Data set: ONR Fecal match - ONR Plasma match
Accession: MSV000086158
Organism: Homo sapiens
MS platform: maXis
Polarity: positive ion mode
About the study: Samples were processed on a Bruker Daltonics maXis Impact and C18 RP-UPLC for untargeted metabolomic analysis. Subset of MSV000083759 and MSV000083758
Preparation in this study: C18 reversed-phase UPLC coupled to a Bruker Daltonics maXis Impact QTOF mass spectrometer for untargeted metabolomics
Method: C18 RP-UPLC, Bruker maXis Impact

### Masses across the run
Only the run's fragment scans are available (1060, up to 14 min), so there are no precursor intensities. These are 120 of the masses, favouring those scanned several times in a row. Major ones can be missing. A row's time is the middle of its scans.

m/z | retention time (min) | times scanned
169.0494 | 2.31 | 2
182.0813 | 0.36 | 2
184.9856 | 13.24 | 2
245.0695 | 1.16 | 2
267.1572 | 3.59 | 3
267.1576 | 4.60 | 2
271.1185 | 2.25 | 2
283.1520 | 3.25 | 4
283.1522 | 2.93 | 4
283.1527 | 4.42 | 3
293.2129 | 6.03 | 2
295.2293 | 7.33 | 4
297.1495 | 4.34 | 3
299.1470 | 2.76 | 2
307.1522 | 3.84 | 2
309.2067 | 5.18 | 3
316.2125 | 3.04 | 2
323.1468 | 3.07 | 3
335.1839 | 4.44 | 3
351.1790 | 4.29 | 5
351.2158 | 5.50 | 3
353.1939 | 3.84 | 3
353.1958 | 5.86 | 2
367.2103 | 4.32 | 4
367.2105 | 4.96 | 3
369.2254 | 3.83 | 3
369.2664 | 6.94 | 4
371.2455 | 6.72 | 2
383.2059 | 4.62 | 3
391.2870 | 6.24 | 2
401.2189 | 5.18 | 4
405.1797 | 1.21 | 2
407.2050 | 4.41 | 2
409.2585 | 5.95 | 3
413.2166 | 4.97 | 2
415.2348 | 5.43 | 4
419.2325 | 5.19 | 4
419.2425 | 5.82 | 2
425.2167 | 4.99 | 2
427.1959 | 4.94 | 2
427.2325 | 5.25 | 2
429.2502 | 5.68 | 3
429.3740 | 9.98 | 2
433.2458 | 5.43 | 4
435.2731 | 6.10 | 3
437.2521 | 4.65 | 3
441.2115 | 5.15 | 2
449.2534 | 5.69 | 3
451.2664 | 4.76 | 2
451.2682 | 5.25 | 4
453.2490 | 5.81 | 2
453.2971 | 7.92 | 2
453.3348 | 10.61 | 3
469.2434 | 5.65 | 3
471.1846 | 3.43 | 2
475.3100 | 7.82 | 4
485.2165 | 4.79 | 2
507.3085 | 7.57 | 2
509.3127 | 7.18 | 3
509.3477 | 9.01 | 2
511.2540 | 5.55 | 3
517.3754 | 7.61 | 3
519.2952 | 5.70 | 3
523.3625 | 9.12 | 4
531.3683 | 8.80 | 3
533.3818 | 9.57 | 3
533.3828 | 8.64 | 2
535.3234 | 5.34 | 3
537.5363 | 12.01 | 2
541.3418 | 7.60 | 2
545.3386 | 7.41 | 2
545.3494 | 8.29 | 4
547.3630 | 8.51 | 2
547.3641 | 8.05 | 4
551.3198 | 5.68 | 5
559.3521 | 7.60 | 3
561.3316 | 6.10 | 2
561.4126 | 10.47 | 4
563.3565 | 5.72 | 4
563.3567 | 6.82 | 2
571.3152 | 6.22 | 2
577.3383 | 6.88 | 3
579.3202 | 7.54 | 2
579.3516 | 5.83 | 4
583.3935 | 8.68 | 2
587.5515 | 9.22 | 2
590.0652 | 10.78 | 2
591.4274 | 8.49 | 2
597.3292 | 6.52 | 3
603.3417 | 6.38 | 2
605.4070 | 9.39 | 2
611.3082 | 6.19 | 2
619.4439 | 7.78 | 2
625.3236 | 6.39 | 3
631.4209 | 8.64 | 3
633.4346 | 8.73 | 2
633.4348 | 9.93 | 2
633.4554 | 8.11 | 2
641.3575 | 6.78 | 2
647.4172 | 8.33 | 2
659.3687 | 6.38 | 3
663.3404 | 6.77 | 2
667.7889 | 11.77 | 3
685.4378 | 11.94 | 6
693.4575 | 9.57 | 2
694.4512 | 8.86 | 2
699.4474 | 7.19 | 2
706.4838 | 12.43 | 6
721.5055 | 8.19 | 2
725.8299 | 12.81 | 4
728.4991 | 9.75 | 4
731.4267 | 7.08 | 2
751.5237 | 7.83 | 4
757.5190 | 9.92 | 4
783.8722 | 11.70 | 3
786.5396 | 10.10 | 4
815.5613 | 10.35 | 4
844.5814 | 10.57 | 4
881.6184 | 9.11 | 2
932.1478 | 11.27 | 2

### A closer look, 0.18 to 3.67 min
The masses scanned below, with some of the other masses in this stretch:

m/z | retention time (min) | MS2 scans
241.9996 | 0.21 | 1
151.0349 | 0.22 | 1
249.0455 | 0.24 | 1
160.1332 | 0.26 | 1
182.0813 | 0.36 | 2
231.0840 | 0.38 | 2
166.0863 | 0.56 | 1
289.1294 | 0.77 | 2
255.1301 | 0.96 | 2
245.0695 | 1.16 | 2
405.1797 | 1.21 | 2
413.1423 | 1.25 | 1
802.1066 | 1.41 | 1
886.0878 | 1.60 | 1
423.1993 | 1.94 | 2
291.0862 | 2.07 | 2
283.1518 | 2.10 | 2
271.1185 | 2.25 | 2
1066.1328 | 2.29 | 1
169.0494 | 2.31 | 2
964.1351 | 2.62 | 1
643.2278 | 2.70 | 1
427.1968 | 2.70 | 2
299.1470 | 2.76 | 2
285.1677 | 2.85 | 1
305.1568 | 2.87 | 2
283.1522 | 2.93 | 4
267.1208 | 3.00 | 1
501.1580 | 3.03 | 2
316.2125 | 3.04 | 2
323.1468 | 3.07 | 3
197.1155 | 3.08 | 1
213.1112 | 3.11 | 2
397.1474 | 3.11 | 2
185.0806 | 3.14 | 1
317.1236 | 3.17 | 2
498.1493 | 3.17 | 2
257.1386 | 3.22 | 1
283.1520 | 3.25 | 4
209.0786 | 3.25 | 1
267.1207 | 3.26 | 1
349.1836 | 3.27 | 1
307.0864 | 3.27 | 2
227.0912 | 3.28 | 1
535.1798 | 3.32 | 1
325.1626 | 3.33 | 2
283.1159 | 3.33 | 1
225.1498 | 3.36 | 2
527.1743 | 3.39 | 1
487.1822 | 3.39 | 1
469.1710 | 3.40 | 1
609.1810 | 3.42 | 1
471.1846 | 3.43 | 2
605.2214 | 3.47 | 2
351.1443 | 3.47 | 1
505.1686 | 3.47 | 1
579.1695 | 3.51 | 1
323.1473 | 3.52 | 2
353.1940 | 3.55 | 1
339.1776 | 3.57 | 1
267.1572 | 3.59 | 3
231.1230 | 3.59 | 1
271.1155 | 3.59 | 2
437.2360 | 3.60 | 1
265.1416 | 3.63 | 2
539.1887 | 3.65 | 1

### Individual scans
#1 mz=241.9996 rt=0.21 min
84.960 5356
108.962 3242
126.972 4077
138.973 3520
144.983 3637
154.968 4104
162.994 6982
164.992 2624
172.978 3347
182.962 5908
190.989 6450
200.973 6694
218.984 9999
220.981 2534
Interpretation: Likely inorganic or metal-containing ion. (p = 0.80)

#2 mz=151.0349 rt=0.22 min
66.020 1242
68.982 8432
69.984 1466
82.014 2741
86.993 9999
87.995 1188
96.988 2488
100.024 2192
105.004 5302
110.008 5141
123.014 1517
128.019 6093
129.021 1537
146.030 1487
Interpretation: Reads as magnesium adduct ion (MgC5H7N2O2+). (p = 0.53)

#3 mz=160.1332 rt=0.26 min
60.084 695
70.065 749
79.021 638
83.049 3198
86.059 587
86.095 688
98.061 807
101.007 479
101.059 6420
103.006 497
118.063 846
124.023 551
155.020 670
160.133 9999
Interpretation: Ion formula C8H18NO2+; adduct and structure open. (p = 0.99).
Assigned peaks:
- 70.065 C4H8N+ loss of C4H10O2
- 83.049 C5H7O+
- 86.059 C4H8NO+ loss of C4H10O
- 86.095 C5H12N+ loss of C3H6O2
- 98.061 C5H8NO+
- 101.059 C5H9O2+ loss of C3H9N
- 160.133 precursor

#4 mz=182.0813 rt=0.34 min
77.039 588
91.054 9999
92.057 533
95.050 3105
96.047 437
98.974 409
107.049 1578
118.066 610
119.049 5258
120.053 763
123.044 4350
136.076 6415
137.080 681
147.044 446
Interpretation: Likely Tyrosine, NC(Cc1ccc(O)cc1)C(=O)O (C9H11NO3, [M+H]+). (p = 0.89). Class: Carboxylic acids and derivatives.
Possible structures for C9H11NO3 [M+H]+ (probability):
- 0.89 Tyrosine, NC(Cc1ccc(O)cc1)C(=O)O
- 0.11 something else
Assigned peaks:
- 77.039 C6H5+ phenyl
- 91.054 C7H7+ benzyl/tropylium
- 95.050 C6H7O+ (*c1ccc(O)cc1)
- 107.049 C7H7O+ hydroxybenzyl
- 118.066 C8H8N+ loss of CH2O2 + H2O
- 119.049 C8H7O+ loss of CH5NO2
- 123.044 C7H7O2+ loss of C2H5NO
- 136.076 C8H10NO+ tyrosine immonium
- 147.044 C9H7O2+ loss of H2O + NH3

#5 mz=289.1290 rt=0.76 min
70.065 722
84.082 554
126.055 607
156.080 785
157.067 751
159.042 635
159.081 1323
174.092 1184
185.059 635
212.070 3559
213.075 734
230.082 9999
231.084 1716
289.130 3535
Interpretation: Ion formula probably C14H17N4O3+. A better scan would help confirm this. (p = 0.81).
Assigned peaks:
- 70.065 C4H8N+
- 84.082 C5H10N+
- 126.055 C6H8NO2+
- 156.080 C11H10N+
- 157.067 C11H9O+
- 159.081 C11H11O+
- 174.092 C11H12NO+
- 212.070 C13H10NO2+ loss of CH7N3O
- 230.082 C13H12NO3+ loss of CH5N3
- 289.130 precursor

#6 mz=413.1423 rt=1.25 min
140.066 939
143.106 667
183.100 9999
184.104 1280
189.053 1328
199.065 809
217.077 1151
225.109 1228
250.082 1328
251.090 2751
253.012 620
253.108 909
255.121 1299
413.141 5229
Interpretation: Ion formula probably C17H26NaO10+. This spectrum alone may not be enough to confirm it. (p = 0.52).
Possible structures for C17H26O10 [M+Na]+ (probability):
- 0.11 COc1cc(CC(O)CO)cc(OC)c1OC1OC(CO)C(O)C(O)C1O
- 0.89 something else
Assigned peaks:
- 143.106 C8H15O2+
- 183.100 C8H16NaO3+
- 225.109 C10H18NaO4+
- 251.090 C11H16NaO5+
- 413.141 precursor

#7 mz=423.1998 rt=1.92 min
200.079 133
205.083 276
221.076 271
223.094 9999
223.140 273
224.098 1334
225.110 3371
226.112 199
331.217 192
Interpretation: Ion formula probably C20H32NaO8+. (p = 0.86). Class: Macrolides and analogues.
Assigned peaks:
- 223.094 C10H16NaO4+

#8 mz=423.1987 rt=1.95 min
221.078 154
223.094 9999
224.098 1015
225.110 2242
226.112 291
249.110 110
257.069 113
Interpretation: Ion formula probably C20H32NaO8+. (p = 0.70).
Assigned peaks:
- 223.094 C10H16NaO4+

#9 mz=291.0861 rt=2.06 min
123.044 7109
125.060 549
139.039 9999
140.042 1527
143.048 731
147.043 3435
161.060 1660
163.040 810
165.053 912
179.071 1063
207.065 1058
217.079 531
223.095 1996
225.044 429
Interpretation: Likely epicatechin, Oc1cc(O)c2c(c1)OC(c1ccc(O)c(O)c1)C(O)C2 (C15H14O6, [M+H]+). (p = 0.81). Class: Flavonoids.
Possible structures for C15H14O6 [M+H]+ (probability):
- 0.81 epicatechin, Oc1cc(O)c2c(c1)OC(c1ccc(O)c(O)c1)C(O)C2
- 0.19 something else
Assigned peaks:
- 123.044 C7H7O2+
- 125.060 C7H9O2+
- 139.039 C7H7O3+
- 143.048 C10H7O+
- 147.043 C9H7O2+
- 161.060 C10H9O2+
- 163.040 C9H7O3+
- 179.071 C10H11O3+
- 207.065 C11H11O4+ loss of C4H4O2

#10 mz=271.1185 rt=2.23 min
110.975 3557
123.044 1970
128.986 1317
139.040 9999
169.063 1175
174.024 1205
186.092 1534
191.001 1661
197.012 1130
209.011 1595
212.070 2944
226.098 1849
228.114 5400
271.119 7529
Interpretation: Reads as calcium adduct ion (CaC8H22N3O3Na+). (p = 0.61)

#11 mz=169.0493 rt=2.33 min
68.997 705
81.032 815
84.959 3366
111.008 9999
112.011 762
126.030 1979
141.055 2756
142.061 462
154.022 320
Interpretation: Tentatively 2,6-Dimethoxyquinone, COC1=CC(=O)C=C(OC)C1=O (C8H8O4, [M+H]+). (p = 0.60). Class: Organooxygen compounds.
Possible structures for C8H8O4 [M+H]+ (probability):
- 0.60 2,6-Dimethoxyquinone, COC1=CC(=O)C=C(OC)C1=O
- 0.14 2,5-Dimethoxy-1,4-benzoquinone, COC1=CC(=O)C(OC)=CC1=O
- 0.05 4,5-dimethoxycyclohexa-3,5-diene-1,2-dione, COC1=CC(=O)C(=O)C=C1OC
- 0.04 3,5-dimethoxycyclohexa-3,5-diene-1,2-dione, COC1=CC(=O)C(=O)C(OC)=C1
- 0.17 something else
Assigned peaks:
- 68.997 C3HO2+
- 81.032 C5H5O+ loss of C3H4O3
- 111.008 C5H3O3+ loss of C3H6O
- 141.055 C7H9O3+ loss of CO

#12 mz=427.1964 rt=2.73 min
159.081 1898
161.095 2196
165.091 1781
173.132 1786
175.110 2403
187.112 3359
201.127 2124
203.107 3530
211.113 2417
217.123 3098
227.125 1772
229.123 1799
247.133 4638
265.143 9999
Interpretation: Likely formula C21H30O9 ([M+H]+, ion C21H31O9+). (p = 0.93).
Assigned peaks:
- 159.081 C11H11O+
- 161.095 C11H13O+
- 165.091 C10H13O2+
- 173.132 C13H17+
- 187.112 C13H15O+
- 201.127 C14H17O+
- 203.107 C13H15O2+
- 211.113 C15H15O+
- 217.123 C14H17O2+
- 229.123 C15H17O2+
- 247.133 C15H19O3+
- 265.143 C15H21O4+

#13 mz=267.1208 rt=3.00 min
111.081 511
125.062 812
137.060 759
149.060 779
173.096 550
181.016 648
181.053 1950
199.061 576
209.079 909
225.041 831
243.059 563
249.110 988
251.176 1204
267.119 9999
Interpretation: Ion formula probably C12H20NaO5+. May be an in-source fragment.

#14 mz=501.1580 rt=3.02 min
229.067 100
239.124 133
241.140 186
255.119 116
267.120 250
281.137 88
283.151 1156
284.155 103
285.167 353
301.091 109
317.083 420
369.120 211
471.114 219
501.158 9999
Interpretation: Ion formula probably C20H30NaO13+. (p = 0.82).
Assigned peaks:
- 239.124 C11H20NaO4+
- 241.140 C11H22NaO4+
- 267.120 C12H20NaO5+
- 283.151 C13H24NaO5+
- 285.167 C13H26NaO5+
- 317.083 C11H18NaO9+
- 471.114 C18H24NaO13+ loss of C2H6
- 501.158 precursor

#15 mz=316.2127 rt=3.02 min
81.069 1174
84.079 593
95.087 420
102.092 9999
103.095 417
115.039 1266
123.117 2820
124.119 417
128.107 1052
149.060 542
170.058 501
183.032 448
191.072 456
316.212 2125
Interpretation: Likely formula C16H29NO5 ([M+H]+, ion C16H30NO5+). (p = 0.86).
Possible structures for C16H29NO5 [M+H]+ (probability):
- 0.11 COC(=O)CCC(=O)OCCN1C(C)(C)CC(O)CC1(C)C
- 0.03 CC1(C)CC(OC(=O)CCCC(=O)O)CC(C)(C)N1CCO (in silico)
- 0.03 COC(=O)CCC(=O)OC1CC(C)(C)N(CCO)C(C)(C)C1 (in silico)
- 0.83 something else
Assigned peaks:
- 81.069 C6H9+
- 95.087 C7H11+
- 102.092 C5H12NO+
- 115.039 C5H7O3+
- 123.117 C9H15+
- 128.107 C7H14NO+
- 149.060 C9H9O2+
- 316.212 precursor

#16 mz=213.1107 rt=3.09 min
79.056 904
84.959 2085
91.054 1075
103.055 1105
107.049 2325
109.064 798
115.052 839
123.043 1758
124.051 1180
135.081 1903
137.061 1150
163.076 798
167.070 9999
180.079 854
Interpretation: Likely formula C11H16O4 ([M+H]+, ion C11H17O4+). (p = 0.98). Class: Phenols.
Assigned peaks:
- 79.056 C6H7+
- 91.054 C7H7+
- 103.055 C8H7+
- 107.049 C7H7O+
- 109.064 C7H9O+
- 123.043 C7H7O2+ loss of C4H10O2
- 135.081 C9H11O+ loss of C2H6O3
- 137.061 C8H9O2+ loss of C3H8O2
- 163.076 C10H11O2+
- 167.070 C9H11O3+ loss of C2H6O

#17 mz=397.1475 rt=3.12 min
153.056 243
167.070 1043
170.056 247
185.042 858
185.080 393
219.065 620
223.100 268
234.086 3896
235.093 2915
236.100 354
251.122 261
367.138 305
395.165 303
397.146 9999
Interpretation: [M+Na]+ of C17H26O9; a weak lead is Dihydrosyringin, COc1cc(CCCO)cc(OC)c1OC1OC(CO)C(O)C(O)C1O or something close to it. (p = 0.50). Class: Organooxygen compounds.
Assigned peaks:
- 153.056 C8H9O3+
- 185.042 C6H10NaO5+
- 219.065 C10H12NaO4+
- 223.100 C12H15O4+
- 235.093 C11H16NaO4+
- 367.138 C16H24NaO8+ loss of CH2O
- 397.146 precursor

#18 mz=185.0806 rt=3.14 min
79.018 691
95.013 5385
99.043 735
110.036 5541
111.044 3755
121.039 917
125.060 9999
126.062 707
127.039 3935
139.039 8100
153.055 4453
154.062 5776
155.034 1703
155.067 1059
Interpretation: Likely formula C9H12O4 ([M+H]+, ion C9H13O4+). (p = 0.99). Class: Phenols.
Possible structures for C9H12O4 [M+H]+ (probability):
- 0.38 3,4,5-Trimethoxyphenol, COc1cc(O)cc(OC)c1OC
- 0.06 2,4,5-trimethoxyphenol, COc1cc(OC)c(OC)cc1O
- 0.06 2,3,5-trimethoxyphenol, COc1cc(O)c(OC)c(OC)c1
- 0.50 something else
Assigned peaks:
- 79.018 C5H3O+
- 95.013 C5H3O2+ loss of C4H10O2
- 99.043 C5H7O2+ loss of C4H6O2
- 111.044 C6H7O2+ loss of C3H6O2
- 125.060 C7H9O2+ loss of C2H4O2
- 127.039 C6H7O3+ loss of C3H6O
- 139.039 C7H7O3+ loss of C2H6O
- 153.055 C8H9O3+ loss of CH4O
- 155.034 C7H7O4+ loss of C2H6

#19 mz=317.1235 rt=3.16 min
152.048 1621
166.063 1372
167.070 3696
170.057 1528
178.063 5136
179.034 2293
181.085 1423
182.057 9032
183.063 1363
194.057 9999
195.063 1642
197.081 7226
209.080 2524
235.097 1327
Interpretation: Likely formula C14H20O8 ([M+H]+, ion C14H21O8+). (p = 0.94).
Assigned peaks:
- 167.070 C9H11O3+
- 181.085 C10H13O3+
- 197.081 C10H13O4+
- 209.080 C11H13O4+
- 235.097 C13H15O4+

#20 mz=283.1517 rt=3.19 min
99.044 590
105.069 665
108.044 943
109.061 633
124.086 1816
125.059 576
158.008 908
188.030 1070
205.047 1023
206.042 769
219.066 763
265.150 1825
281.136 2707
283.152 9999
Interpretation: Ion formula probably C13H24NaO5+. A better scan would help confirm this. (p = 0.69).
Assigned peaks:
- 99.044 C5H7O2+
- 109.061 C5H10NaO+
- 283.152 precursor

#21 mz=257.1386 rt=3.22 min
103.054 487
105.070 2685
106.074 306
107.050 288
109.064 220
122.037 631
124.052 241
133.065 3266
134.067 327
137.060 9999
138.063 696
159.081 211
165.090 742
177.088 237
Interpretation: Likely formula C13H20O5 ([M+H]+, ion C13H21O5+). (p = 0.98).
Possible structures for C13H20O5 [M+H]+ (probability):
- 0.50 2-[4-(3-Hydroxypropyl)-2-methoxyphenoxy]-1,3-propanediol, COc1cc(CCCO)ccc1OC(CO)CO
- 0.50 something else
Assigned peaks:
- 103.054 C8H7+
- 105.070 C8H9+
- 133.065 C9H9O+
- 137.060 C8H9O2+
- 165.090 C10H13O2+ loss of C3H8O3

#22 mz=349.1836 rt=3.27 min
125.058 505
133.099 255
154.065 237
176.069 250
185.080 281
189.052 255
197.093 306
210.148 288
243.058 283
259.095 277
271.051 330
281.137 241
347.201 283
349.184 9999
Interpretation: Ion formula probably C14H30NaO8+. This ion alone may not settle the call.

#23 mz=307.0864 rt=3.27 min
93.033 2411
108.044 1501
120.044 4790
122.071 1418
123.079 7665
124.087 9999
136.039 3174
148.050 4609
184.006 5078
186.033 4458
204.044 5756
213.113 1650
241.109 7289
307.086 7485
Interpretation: Likely Cc1cc(C)nc(NS(=O)(=O)c2ccc(NC=O)cc2)n1 (C13H14N4O3S, [M+H]+). (p = 0.72). Class: Benzene and substituted derivatives.
Possible structures for C13H14N4O3S [M+H]+ (probability):
- 0.72 Cc1cc(C)nc(NS(=O)(=O)c2ccc(NC=O)cc2)n1
- 0.28 something else
Assigned peaks:
- 93.033 C6H5O+
- 108.044 C6H6NO+
- 120.044 C7H6NO+ (*c1ccc(NC=O)cc1)
- 122.071 C6H8N3+ (*Nc1nc(C)cc(C)n1)
- 124.087 C6H10N3+ (*Nc1nc(C)cc(C)n1)
- 136.039 C7H6NO2+
- 148.050 C7H6N3O+
- 184.006 C7H6NO3S+ (*S(=O)(=O)c1ccc(NC=O)cc1)
- 186.033 C6H8N3O2S+ (*S(=O)(=O)Nc1nc(C)cc(C)n1)
- 204.044 C6H10N3O3S+
- 213.113 C12H13N4+ loss of CH2O3S
- 241.109 C13H13N4O+ loss of H2O2S
- 307.086 precursor

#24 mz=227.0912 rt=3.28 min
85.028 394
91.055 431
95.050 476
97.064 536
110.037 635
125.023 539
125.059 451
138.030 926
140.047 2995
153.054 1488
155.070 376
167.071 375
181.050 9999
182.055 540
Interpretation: Likely formula C11H14O5 ([M+H]+, ion C11H15O5+). (p = 0.96). Class: Organooxygen compounds.
Possible structures for C11H14O5 [M+H]+ (probability):
- 0.49 COc1cc(C(=O)CCO)cc(OC)c1O
- 0.04 3-hydroxy-1-(3-hydroxy-4,5-dimethoxyphenyl)propan-1-one, COc1cc(C(=O)CCO)cc(O)c1OC
- 0.47 something else
Assigned peaks:
- 91.055 C7H7+
- 95.050 C6H7O+
- 97.064 C6H9O+
- 125.023 C6H5O3+
- 125.059 C7H9O2+
- 153.054 C8H9O3+ loss of C3H6O2
- 181.050 C9H9O4+ loss of C2H6O

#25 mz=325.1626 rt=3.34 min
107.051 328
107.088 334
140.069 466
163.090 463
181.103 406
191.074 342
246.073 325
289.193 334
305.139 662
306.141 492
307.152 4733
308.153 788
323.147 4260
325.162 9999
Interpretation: Ion formula probably C15H26NaO6+. A better scan would help confirm this.

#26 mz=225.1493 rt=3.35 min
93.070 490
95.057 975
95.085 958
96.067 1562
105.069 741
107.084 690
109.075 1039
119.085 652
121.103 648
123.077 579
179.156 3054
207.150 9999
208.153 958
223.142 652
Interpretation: Ion formula probably C13H21O3+. This ion alone may not settle the call. Some main peaks are unassigned, so the spectrum may be mixed.

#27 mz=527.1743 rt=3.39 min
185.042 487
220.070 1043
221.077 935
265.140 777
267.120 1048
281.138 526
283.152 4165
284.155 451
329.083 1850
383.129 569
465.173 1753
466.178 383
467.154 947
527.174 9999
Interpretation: Likely formula C22H32O13 ([M+Na]+, ion C22H32NaO13+). (p = 0.91).
Possible structures for C22H32O13 [M+Na]+ (probability):
- 0.16 COc1cc(CC(O)CO)ccc1OC1OC(COC(=O)CC(C)(O)CC(=O)O)C(O)C(O)C1O (in silico)
- 0.84 something else
Assigned peaks:
- 185.042 C6H10NaO5+
- 221.077 C10H14NaO4+
- 265.140 C13H22NaO4+
- 329.083 C12H18NaO9+
- 383.129 C16H24NaO9+
- 465.173 C21H30NaO10+ loss of CH2O3
- 467.154 C20H28NaO11+ loss of C2H4O2
- 527.174 precursor

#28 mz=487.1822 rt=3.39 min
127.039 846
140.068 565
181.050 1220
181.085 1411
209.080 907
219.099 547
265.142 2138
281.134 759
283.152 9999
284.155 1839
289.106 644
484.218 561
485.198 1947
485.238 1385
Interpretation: Ion formula probably C20H32NaO12+. This ion alone may not settle the call. (p = 0.84).
Assigned peaks:
- 181.050 C9H9O4+
- 219.099 C11H16NaO3+
- 281.134 C13H22NaO5+
- 289.106 C14H18NaO5+

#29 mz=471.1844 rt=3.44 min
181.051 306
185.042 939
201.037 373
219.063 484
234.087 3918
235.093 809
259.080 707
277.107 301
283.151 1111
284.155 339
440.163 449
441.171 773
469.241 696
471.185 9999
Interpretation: Likely formula C20H32O11 ([M+Na]+, ion C20H32NaO11+). (p = 0.95).
Possible structures for C20H32O11 [M+Na]+ (probability):
- 0.16 COc1cc(CCCO)cc(OC)c1OC(CO)COC1OC(CO)C(O)C(O)C1O (in silico)
- 0.08 COc1cc(OC(CO)COC2OC(CO)C(O)C(O)C2O)c(OC)cc1CCCO
- 0.76 something else
Assigned peaks:
- 181.051 C9H9O4+
- 185.042 C6H10NaO5+
- 219.063 C10H12NaO4+
- 277.107 C13H18NaO5+
- 283.151 C13H24NaO5+
- 441.171 C19H30NaO10+ loss of CH2O
- 471.185 precursor

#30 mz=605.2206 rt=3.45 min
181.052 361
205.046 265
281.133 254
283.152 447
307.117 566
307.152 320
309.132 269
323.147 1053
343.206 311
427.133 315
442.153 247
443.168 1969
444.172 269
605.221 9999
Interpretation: Ion formula probably C28H38NaO13+. (p = 0.56).
Possible structures for C28H38O13 [M+Na]+ (probability):
- 0.09 Tortoside B (Manglieside E), COc1cc(C2OCC(Cc3cc(OC)c(OC4OC(CO)C(O)C(O)C4O)c(OC)c3)C2CO)cc(OC)c1O
- 0.09 5,5'-Dimethoxylariciresinol 4-O-glucoside, COc1cc(CC2COC(c3cc(OC)c(OC4OC(CO)C(O)C(O)C4O)c(OC)c3)C2CO)cc(OC)c1O
- 0.82 something else
Assigned peaks:
- 181.052 C9H9O4+
- 205.046 C9H10NaO4+
- 427.133 C21H24NaO8+
- 443.168 C22H28NaO8+
- 605.221 precursor

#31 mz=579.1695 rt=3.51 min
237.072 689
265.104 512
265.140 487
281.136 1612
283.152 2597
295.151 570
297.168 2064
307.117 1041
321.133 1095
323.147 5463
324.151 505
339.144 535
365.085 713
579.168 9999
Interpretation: Likely formula C25H32O14 ([M+Na]+, ion C25H32NaO14+). (p = 0.93). Class: Tannins.
Possible structures for C25H32O14 [M+Na]+ (probability):
- 0.18 COc1cc(C(O)C(O)CO)ccc1OC1OC(COC(=O)c2cc(OC)c(O)c(OC)c2)C(O)C(O)C1O (in silico)
- 0.82 something else
Assigned peaks:
- 265.140 C13H22NaO4+
- 579.168 precursor

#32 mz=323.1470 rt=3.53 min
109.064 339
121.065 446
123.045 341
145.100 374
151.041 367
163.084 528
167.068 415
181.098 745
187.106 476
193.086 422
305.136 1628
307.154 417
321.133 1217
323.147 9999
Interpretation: Ion formula probably C15H24NaO6+. A better scan would help confirm this. (p = 0.64).
Assigned peaks:
- 121.065 C8H9O+
- 123.045 C7H7O2+
- 151.041 C8H7O3+
- 167.068 C7H12NaO3+
- 305.136 C15H22NaO5+ loss of H2O
- 323.147 precursor

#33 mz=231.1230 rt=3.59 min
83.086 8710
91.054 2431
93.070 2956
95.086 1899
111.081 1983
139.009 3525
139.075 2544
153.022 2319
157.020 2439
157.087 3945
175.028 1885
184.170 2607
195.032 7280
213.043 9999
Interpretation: Ion formula probably C11H19O5+.

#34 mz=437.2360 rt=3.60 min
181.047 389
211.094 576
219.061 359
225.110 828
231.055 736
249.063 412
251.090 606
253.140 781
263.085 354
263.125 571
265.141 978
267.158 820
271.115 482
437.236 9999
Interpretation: Tentatively Nonaethylene glycol, OCCOCCOCCOCCOCCOCCOCCOCCOCCO (C18H38O10, [M+Na]+). This ion alone may not settle the call. (p = 0.62).
Assigned peaks:
- 265.141 C15H21O4+
- 267.158 C15H23O4+
- 437.236 precursor

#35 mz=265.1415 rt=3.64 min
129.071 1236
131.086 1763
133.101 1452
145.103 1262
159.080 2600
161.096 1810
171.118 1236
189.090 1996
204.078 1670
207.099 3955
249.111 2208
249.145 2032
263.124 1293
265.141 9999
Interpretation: Ion formula probably C15H21O4+. (p = 0.51).
Possible structures for C15H20O4 [M+H]+ (probability):
- 0.15 6-hydroxy-4-oxopseudoguai-2(3)-en-12,8-olide, CC1CC2OC(=O)C(C)C2C(O)C2(C)C(=O)C=CC12
- 0.85 something else
Assigned peaks:
- 129.071 C10H9+
- 131.086 C10H11+
- 133.101 C10H13+
- 145.103 C11H13+
- 159.080 C11H11O+
- 161.096 C11H13O+
- 171.118 C13H15+ loss of C2H6O4
- 189.090 C12H13O2+ loss of C3H8O2
- 249.111 C14H17O4+ loss of CH4
- 265.141 precursor

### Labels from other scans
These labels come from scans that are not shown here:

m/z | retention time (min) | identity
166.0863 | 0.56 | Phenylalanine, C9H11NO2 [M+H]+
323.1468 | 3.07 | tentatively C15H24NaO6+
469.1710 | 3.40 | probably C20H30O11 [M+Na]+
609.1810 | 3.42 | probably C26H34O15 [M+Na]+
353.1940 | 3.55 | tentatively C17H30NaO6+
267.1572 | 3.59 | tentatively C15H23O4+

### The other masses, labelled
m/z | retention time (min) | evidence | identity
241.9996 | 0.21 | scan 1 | probably an inorganic or metal-containing ion
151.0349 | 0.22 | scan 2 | probably a magnesium adduct ion
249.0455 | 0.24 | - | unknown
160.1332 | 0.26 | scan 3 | C8H18NO2+
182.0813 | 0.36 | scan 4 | likely Tyrosine, C9H11NO3 [M+H]+
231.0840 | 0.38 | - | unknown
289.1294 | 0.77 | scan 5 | tentatively C14H17N4O3+
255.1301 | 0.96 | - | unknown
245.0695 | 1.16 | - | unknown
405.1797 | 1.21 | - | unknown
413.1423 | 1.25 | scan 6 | tentatively C17H26NaO10+
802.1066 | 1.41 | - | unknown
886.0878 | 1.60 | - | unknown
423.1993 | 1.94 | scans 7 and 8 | tentatively C20H32NaO8+
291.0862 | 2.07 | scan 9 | likely epicatechin, C15H14O6 [M+H]+
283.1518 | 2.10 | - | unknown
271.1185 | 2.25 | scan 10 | probably a calcium adduct ion
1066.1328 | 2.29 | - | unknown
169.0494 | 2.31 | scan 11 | tentatively 2,6-Dimethoxyquinone, C8H8O4 [M+H]+
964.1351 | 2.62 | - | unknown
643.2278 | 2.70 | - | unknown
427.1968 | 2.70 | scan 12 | probably C21H30O9 [M+H]+
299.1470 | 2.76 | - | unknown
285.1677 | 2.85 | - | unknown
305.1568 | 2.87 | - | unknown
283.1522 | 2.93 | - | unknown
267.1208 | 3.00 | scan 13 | tentatively C12H20NaO5+
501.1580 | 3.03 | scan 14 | tentatively C20H30NaO13+
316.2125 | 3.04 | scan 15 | probably C16H29NO5 [M+H]+
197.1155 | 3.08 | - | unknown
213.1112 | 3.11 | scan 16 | probably C11H16O4 [M+H]+
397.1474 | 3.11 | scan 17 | tentatively Dihydrosyringin or an isomer, C17H26O9 [M+Na]+
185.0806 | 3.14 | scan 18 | probably C9H12O4 [M+H]+
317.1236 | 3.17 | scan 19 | probably C14H20O8 [M+H]+
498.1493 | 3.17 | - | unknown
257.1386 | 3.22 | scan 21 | probably C13H20O5 [M+H]+
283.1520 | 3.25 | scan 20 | tentatively C13H24NaO5+
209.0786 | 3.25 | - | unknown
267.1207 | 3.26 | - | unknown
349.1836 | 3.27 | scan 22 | tentatively C14H30NaO8+
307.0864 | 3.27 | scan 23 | likely Cc1cc(C)nc(NS(=O)(=O)c2ccc(NC=O)cc2)n1, C13H14N4O3S [M+H]+
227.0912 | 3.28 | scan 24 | probably C11H14O5 [M+H]+
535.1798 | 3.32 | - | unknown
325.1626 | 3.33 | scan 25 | tentatively C15H26NaO6+
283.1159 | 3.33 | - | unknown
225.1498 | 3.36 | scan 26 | tentatively C13H21O3+ (the spectrum may be mixed)
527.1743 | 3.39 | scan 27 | probably C22H32O13 [M+Na]+
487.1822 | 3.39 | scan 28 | tentatively C20H32NaO12+
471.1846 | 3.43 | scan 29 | probably C20H32O11 [M+Na]+
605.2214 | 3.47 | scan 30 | tentatively C28H38NaO13+
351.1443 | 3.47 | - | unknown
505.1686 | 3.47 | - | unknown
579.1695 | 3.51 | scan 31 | probably C25H32O14 [M+Na]+
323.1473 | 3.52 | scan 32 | tentatively C15H24NaO6+
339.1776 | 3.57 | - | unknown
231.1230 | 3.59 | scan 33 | tentatively C11H19O5+
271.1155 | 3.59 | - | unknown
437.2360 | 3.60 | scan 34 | tentatively Nonaethylene glycol, C18H38O10 [M+Na]+, usually a lab contaminant
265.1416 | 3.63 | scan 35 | tentatively C15H21O4+
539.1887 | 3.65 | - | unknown